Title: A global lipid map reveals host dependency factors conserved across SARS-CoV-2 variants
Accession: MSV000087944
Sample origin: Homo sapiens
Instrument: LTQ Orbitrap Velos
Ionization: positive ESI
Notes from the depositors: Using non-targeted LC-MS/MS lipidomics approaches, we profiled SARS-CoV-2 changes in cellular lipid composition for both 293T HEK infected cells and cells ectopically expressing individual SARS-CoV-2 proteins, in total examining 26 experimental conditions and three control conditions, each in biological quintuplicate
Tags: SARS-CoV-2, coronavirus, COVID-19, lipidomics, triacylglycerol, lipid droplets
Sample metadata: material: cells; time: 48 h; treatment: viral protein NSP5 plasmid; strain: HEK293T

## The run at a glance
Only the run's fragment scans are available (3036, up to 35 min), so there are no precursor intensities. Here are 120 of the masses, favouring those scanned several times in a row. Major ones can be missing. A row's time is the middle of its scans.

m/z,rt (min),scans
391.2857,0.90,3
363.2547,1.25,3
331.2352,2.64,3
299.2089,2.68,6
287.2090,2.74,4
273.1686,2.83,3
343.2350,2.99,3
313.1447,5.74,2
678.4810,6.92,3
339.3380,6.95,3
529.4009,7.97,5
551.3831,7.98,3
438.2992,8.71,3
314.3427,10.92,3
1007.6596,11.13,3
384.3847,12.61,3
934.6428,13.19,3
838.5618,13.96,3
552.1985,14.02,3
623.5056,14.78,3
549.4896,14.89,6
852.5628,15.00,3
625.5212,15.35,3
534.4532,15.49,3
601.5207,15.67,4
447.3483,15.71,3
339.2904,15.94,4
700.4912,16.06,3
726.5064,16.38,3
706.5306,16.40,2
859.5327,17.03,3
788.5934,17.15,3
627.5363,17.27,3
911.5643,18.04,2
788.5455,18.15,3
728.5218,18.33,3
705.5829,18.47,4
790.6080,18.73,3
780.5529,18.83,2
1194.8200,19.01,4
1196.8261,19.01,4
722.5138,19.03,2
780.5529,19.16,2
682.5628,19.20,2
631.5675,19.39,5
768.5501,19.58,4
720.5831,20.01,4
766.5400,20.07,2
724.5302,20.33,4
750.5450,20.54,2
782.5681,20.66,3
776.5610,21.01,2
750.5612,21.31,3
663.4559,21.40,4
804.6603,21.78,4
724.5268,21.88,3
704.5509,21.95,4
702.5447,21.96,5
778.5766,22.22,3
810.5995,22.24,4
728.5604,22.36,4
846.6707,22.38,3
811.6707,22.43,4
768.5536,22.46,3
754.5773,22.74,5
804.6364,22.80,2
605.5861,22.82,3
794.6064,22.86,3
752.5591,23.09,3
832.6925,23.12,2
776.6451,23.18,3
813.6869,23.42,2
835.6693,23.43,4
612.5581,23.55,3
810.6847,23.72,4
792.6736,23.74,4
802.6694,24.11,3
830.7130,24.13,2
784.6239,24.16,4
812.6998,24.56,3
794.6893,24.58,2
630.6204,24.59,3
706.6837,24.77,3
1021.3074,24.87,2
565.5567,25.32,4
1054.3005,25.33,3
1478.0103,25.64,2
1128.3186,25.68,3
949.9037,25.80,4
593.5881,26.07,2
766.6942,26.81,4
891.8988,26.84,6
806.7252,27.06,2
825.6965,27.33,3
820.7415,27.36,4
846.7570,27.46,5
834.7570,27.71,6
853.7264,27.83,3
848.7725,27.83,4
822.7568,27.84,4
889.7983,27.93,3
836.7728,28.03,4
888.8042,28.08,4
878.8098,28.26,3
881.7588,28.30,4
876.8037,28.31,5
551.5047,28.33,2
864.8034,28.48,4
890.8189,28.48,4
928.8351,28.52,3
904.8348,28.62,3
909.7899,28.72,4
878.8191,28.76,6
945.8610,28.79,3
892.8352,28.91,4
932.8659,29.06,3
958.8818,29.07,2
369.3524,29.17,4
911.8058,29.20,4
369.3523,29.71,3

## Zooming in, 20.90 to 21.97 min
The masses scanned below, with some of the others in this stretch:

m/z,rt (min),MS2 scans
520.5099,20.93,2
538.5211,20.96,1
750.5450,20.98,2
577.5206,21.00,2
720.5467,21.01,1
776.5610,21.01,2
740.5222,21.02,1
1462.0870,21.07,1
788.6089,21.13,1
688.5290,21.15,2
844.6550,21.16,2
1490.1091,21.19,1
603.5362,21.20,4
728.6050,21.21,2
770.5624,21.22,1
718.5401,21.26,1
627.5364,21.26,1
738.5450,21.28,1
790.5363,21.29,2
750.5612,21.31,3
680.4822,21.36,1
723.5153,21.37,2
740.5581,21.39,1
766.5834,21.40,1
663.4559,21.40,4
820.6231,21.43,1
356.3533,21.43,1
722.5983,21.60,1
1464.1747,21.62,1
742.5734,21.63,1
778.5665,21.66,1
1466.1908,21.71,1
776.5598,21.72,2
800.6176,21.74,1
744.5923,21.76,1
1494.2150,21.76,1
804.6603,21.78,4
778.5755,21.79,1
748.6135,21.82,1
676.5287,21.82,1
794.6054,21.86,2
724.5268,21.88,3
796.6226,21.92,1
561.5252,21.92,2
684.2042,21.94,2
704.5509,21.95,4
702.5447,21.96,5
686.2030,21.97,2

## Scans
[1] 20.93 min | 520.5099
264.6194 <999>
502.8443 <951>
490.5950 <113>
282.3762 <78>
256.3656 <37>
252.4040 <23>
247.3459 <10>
Ion formula C34H66NO2+; adduct and structure open. This scan alone may not settle the call. Some main peaks are unassigned, so the spectrum may be mixed.

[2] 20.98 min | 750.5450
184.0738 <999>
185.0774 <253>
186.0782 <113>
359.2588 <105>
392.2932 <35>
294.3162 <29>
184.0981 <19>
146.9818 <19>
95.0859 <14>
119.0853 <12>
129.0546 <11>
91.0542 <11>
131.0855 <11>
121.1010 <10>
Ion formula probably C43H77NO7P+. Class: Glycerophospholipids.
Assigned peaks:
  184.0738 = C5H15NO4P+
  359.2588 = C23H35O3+

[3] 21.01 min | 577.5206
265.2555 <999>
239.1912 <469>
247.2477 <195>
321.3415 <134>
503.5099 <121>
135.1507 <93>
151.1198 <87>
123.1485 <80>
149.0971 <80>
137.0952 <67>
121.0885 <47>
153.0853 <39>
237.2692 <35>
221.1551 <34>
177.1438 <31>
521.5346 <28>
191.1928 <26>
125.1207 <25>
Ion formula probably C37H69O4+. Some main peaks are unassigned, so the spectrum may be mixed.

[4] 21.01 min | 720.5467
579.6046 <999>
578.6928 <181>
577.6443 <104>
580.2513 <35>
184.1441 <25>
Ion formula probably C39H77NO8P+. What was isolated is the M+2 isotope of that ion.

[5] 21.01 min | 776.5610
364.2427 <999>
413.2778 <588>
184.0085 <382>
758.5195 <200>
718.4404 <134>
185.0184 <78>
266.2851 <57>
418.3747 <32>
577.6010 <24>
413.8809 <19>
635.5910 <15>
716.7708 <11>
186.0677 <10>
Ion formula probably C45H79NO7P+. This scan alone may not settle the call.

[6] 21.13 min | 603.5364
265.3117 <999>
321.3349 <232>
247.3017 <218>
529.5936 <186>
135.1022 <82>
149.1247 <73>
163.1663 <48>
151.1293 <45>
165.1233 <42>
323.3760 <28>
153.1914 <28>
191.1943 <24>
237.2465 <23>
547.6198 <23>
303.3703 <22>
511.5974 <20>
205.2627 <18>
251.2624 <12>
Ion formula C39H71O4+; adduct and structure open. This scan alone may not settle the call. Some main peaks are unassigned, so the spectrum may be mixed.

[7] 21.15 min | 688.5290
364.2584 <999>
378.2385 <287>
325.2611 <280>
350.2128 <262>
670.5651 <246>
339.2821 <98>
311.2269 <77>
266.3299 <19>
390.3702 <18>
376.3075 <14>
Ion formula probably C38H75NO7P+. This scan alone may not settle the call.

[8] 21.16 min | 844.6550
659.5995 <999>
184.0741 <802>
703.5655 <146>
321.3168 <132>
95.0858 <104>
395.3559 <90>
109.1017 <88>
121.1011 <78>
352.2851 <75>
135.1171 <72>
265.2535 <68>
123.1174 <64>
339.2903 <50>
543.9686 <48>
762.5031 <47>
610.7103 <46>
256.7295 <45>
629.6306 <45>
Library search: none. Formula: undetermined. Low-mass fragments fit 135.1171 C10H15+, 123.1174 C9H15+, 121.1011 C9H13+, 109.1017 C8H13+, 95.0858 C7H11+.

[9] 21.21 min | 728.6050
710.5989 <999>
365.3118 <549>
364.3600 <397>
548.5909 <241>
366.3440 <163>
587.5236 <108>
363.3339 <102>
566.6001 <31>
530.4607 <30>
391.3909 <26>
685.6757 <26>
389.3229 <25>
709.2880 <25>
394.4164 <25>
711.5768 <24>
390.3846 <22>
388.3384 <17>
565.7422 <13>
Ion formula C42H82NO8+; adduct and structure open.

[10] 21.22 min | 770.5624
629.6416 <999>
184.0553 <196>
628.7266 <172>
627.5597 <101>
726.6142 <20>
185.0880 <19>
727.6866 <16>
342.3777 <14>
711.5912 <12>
Ion formula probably C43H79NO8P+. What was isolated is the M+2 isotope of that ion.

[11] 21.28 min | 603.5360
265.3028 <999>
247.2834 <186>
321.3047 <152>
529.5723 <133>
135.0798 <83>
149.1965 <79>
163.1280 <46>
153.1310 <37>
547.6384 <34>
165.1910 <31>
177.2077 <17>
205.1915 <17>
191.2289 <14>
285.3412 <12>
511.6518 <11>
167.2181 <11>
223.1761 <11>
Ion formula probably C39H71O4+. Some main peaks are unassigned, so the spectrum may be mixed.

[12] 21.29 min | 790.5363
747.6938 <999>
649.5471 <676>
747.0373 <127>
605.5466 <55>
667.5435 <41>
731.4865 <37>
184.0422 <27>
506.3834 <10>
Ion formula probably C43H78NNaO8P+. This scan alone may not settle the call. Some main peaks are unassigned, so the spectrum may be mixed.

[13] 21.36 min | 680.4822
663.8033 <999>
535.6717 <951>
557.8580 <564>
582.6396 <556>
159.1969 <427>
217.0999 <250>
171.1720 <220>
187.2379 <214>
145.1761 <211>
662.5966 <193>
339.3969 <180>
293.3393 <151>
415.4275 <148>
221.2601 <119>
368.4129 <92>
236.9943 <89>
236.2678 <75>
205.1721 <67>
Ion formula probably C42H67NO4P+. Another ion of the same compound would help confirm this. Some main peaks are unassigned, so the spectrum may be mixed.

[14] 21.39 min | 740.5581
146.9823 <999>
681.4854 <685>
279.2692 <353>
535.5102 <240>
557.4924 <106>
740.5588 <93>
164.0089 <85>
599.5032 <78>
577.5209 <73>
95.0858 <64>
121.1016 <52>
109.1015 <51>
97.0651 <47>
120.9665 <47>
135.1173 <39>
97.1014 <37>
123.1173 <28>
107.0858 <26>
Likely formula C40H80NO7P ([M+Na]+, ion C40H80NNaO7P+). Class: Glycerophospholipids.
Assigned peaks:
  95.0858 = C7H11+
  97.0651 = C6H9O+
  109.1015 = C8H13+
  121.1016 = C9H13+
  146.9823 = C2H5NaO4P+
  164.0089 = C2H8NNaO4P+
  279.2692 = C19H35O+
  535.5102 = C35H67O3+
  557.4924 = C35H66NaO3+ (loss of C5H14NO4P)
  577.5209 = C37H69O4+
  681.4854 = C37H71NaO7P+ (loss of C3H9N)
  740.5588 = C40H80NNaO7P+ (precursor)

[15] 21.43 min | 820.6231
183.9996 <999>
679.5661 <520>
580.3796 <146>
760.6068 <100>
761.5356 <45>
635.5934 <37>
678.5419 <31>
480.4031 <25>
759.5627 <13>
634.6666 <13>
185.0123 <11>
Ion formula probably C48H87NO7P+. This scan alone may not settle the call.

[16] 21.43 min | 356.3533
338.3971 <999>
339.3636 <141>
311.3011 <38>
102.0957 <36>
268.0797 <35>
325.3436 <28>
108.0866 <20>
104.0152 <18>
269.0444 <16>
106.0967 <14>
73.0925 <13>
Ion formula probably C22H46NO2+. Some main peaks are unassigned, so the spectrum may be mixed.

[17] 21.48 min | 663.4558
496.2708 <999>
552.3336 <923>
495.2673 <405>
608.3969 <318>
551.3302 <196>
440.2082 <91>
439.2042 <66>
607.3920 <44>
[M+H]+ of C42H63O4P, probably Tris(2,4-di-tert-butylphenyl)phosphate, CC(C)(C)c1ccc(OP(=O)(Oc2ccc(C(C)(C)C)cc2C(C)(C)C)Oc2ccc(C(C)(C)C)cc2C(C)(C)C)c(C(C)(C)C)c1.

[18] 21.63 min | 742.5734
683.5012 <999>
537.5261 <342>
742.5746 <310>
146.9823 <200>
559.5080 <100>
Likely formula C40H82NO7P ([M+Na]+, ion C40H82NNaO7P+). Class: Glycerophospholipids.
Assigned peaks:
  146.9823 = C2H5NaO4P+
  537.5261 = C35H69O3+
  559.5080 = C35H68NaO3+ (loss of C5H14NO4P)
  683.5012 = C37H73NaO7P+ (loss of C3H9N)
  742.5746 = C40H82NNaO7P+ (precursor)

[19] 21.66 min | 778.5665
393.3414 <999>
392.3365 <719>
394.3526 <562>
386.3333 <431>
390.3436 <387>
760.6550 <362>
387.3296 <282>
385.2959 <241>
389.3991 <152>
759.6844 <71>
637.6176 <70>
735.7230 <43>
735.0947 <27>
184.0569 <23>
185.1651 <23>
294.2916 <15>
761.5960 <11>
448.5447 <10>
Ion formula probably C45H79NO7P+. What was isolated is the M+2 isotope of that ion.

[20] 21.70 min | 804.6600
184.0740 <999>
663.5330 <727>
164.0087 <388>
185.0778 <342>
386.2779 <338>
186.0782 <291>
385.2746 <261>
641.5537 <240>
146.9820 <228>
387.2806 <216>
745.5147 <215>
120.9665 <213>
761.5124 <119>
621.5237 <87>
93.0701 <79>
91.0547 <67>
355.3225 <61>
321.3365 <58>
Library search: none. Formula: undetermined. Low-mass fragments fit 93.0701 C7H9+, 91.0547 C7H7+.

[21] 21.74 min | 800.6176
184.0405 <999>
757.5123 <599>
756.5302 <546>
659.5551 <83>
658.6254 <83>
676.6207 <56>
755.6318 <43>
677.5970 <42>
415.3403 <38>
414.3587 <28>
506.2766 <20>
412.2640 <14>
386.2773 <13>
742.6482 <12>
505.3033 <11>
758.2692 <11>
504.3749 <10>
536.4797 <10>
Likely the lipid PE 40:2 (C45H86NO8P, [M+H]+). Some main peaks are unassigned, so the spectrum may be mixed.

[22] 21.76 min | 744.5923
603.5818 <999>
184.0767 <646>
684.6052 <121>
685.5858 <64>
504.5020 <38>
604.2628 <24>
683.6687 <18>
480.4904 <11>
Ion formula C42H83NO7P+; adduct and structure open.

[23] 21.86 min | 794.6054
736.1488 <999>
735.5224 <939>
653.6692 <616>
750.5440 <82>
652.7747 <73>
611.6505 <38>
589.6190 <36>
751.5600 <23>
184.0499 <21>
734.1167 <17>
Ion formula C44H86NNaO7P+; adduct and structure open. This scan alone may not settle the call. Some main peaks are unassigned, so the spectrum may be mixed.

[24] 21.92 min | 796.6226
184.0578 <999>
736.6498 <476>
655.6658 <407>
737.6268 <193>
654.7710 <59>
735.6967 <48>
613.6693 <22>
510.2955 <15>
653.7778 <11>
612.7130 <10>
Ion formula probably C46H87NO7P+. This scan alone may not settle the call.

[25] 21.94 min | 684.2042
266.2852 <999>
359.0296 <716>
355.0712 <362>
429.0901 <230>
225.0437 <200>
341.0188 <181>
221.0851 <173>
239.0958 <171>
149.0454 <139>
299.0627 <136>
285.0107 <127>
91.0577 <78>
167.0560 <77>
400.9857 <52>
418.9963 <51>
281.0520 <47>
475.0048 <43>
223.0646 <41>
Likely siloxane background ion.

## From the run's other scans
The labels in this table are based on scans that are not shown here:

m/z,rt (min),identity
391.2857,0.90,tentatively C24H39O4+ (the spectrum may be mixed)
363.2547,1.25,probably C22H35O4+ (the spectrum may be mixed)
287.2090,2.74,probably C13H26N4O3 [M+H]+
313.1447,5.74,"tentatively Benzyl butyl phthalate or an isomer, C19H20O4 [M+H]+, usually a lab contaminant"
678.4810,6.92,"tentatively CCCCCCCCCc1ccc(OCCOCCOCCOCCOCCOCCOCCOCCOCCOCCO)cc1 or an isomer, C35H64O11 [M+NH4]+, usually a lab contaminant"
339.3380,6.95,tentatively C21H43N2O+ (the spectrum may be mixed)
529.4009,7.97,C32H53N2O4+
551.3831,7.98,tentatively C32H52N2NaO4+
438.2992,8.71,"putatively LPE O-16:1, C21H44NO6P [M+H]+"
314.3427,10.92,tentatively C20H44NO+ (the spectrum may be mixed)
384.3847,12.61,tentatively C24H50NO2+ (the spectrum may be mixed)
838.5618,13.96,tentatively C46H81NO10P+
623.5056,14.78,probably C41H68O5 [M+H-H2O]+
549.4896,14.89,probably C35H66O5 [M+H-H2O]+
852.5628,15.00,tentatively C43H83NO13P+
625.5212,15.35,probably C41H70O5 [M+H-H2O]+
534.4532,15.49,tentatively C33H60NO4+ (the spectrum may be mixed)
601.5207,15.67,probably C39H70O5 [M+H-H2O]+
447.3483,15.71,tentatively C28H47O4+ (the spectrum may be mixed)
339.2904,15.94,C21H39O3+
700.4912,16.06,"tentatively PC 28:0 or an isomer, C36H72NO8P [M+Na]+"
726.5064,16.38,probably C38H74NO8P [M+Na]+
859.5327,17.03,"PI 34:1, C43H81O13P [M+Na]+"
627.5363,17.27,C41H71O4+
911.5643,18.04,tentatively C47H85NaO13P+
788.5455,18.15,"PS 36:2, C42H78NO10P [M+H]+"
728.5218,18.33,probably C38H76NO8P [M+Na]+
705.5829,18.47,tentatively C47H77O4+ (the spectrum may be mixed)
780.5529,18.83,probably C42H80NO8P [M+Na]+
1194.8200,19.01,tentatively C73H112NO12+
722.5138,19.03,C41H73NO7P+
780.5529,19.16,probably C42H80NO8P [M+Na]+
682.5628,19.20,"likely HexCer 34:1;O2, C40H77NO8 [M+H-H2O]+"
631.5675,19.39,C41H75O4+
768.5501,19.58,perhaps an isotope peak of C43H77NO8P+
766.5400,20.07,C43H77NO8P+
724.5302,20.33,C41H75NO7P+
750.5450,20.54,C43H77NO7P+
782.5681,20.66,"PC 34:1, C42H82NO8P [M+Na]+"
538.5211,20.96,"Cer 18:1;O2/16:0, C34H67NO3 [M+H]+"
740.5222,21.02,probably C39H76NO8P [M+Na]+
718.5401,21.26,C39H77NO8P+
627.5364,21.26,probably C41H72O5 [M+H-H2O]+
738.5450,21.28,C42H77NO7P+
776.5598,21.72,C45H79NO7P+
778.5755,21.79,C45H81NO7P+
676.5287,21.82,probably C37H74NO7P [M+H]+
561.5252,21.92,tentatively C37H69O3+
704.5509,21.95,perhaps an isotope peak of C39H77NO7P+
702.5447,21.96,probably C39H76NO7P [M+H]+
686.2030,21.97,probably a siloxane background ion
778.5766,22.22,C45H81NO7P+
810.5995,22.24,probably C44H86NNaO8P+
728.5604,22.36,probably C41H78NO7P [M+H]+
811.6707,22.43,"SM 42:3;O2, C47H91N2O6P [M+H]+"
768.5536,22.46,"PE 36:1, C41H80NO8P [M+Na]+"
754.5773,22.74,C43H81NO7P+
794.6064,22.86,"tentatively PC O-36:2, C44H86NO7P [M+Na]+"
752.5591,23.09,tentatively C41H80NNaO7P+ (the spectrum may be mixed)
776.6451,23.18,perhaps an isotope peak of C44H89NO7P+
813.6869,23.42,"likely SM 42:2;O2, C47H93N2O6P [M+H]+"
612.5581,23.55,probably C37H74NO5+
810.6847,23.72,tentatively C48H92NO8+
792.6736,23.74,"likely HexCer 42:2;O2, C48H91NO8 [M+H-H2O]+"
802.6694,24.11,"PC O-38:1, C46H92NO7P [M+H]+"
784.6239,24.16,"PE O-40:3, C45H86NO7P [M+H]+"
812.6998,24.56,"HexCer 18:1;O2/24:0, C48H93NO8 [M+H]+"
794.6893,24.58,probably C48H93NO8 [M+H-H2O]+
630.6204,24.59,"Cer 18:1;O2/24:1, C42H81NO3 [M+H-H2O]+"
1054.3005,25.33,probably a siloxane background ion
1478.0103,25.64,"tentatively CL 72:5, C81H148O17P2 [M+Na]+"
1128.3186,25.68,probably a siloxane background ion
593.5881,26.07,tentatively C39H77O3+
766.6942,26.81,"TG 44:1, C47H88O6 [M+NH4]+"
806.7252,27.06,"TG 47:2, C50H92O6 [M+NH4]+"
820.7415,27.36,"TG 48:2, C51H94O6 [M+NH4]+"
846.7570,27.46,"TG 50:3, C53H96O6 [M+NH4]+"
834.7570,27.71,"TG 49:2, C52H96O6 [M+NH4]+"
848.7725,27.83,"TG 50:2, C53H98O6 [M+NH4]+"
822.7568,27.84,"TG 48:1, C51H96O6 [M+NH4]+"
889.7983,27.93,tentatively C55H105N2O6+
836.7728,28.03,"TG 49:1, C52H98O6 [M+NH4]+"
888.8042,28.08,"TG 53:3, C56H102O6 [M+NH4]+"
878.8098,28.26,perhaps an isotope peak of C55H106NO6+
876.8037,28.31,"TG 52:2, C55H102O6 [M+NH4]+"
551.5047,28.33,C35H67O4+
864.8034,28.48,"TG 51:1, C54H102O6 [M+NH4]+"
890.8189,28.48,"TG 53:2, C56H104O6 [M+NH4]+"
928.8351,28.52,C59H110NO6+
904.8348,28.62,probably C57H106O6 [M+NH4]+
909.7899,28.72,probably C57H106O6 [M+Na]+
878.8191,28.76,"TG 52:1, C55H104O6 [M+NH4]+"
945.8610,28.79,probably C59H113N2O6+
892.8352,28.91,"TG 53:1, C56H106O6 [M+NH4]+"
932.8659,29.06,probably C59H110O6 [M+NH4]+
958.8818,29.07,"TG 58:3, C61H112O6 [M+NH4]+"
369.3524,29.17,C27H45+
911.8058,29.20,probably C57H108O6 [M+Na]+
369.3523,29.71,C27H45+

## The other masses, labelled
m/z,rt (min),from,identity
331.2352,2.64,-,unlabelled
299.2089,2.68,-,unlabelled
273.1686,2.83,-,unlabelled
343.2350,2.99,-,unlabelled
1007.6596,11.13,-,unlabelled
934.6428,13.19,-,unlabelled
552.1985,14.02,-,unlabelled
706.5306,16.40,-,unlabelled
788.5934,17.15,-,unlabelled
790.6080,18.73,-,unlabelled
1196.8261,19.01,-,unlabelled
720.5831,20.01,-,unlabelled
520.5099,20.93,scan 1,probably C34H66NO2+ (the spectrum may be mixed)
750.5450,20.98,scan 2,tentatively C43H77NO7P+
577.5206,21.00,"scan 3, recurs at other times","tentatively C37H69O4+ (the spectrum may be mixed) (perhaps background, or a peak's tail)"
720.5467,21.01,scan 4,perhaps an isotope peak of C39H77NO8P+
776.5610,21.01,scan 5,tentatively C45H79NO7P+
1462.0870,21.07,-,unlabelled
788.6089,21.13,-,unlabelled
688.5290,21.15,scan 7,tentatively C38H75NO7P+
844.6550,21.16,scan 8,unlabelled
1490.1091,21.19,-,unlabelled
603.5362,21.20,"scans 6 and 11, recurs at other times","probably C39H71O4+ (the spectrum may be mixed) (perhaps background, or a peak's tail)"
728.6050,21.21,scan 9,probably C42H82NO8+
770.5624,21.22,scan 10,perhaps an isotope peak of C43H79NO8P+
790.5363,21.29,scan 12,tentatively C43H78NNaO8P+ (the spectrum may be mixed)
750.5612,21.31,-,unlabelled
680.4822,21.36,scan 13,tentatively C42H67NO4P+ (the spectrum may be mixed)
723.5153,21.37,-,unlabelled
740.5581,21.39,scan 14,probably C40H80NO7P [M+Na]+
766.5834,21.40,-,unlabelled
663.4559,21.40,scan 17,"likely Tris(2,4-di-tert-butylphenyl)phosphate, C42H63O4P [M+H]+, usually a lab contaminant"
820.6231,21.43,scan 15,tentatively C48H87NO7P+
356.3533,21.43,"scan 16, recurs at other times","tentatively C22H46NO2+ (the spectrum may be mixed) (perhaps background, or a peak's tail)"
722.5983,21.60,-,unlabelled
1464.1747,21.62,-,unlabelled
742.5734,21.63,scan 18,probably C40H82NO7P [M+Na]+
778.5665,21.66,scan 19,perhaps an isotope peak of C45H79NO7P+
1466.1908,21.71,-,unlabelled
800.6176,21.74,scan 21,"likely PE 40:2, C45H86NO8P [M+H]+ (the spectrum may be mixed)"
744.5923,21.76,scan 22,probably C42H83NO7P+
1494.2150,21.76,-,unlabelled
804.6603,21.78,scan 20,unlabelled
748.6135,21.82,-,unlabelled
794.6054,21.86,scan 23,probably C44H86NNaO7P+ (the spectrum may be mixed)
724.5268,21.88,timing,probably [M+Na]+ of the molecule that gives 702.5447 (C39H76NO7P)
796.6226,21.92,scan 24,tentatively C46H87NO7P+
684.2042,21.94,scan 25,probably a siloxane background ion
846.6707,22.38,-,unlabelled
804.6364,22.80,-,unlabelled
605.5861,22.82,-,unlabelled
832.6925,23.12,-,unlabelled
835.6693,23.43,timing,probably [M+Na]+ of the molecule that gives 813.6869 (likely SM 42:2;O2)
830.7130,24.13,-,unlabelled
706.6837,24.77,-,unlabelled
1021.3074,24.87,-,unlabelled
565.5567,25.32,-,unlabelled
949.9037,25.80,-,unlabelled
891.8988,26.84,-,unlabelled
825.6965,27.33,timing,probably [M+Na]+ of the molecule that gives 820.7415 (TG 48:2)
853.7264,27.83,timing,probably [M+Na]+ of the molecule that gives 848.7725 (TG 50:2)
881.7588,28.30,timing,probably [M+Na]+ of the molecule that gives 876.8037 (TG 52:2)

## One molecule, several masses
- At 21.96 min, 2 masses probably come from one molecule, C39H76NO7P: 702.5447 [M+H]+ and 724.5268 [M+Na]+.
- At 23.42 min, 2 masses probably come from one molecule, likely SM 42:2;O2 (C47H93N2O6P): 813.6869 [M+H]+ and 835.6693 [M+Na]+.
- At 27.36 min, 2 masses probably come from one molecule, TG 48:2 (C51H94O6): 820.7415 [M+NH4]+ and 825.6965 [M+Na]+.
- At 27.83 min, 2 masses probably come from one molecule, TG 50:2 (C53H98O6): 848.7725 [M+NH4]+ and 853.7264 [M+Na]+.
- At 28.31 min, 2 masses probably come from one molecule, TG 52:2 (C55H102O6): 876.8037 [M+NH4]+ and 881.7588 [M+Na]+.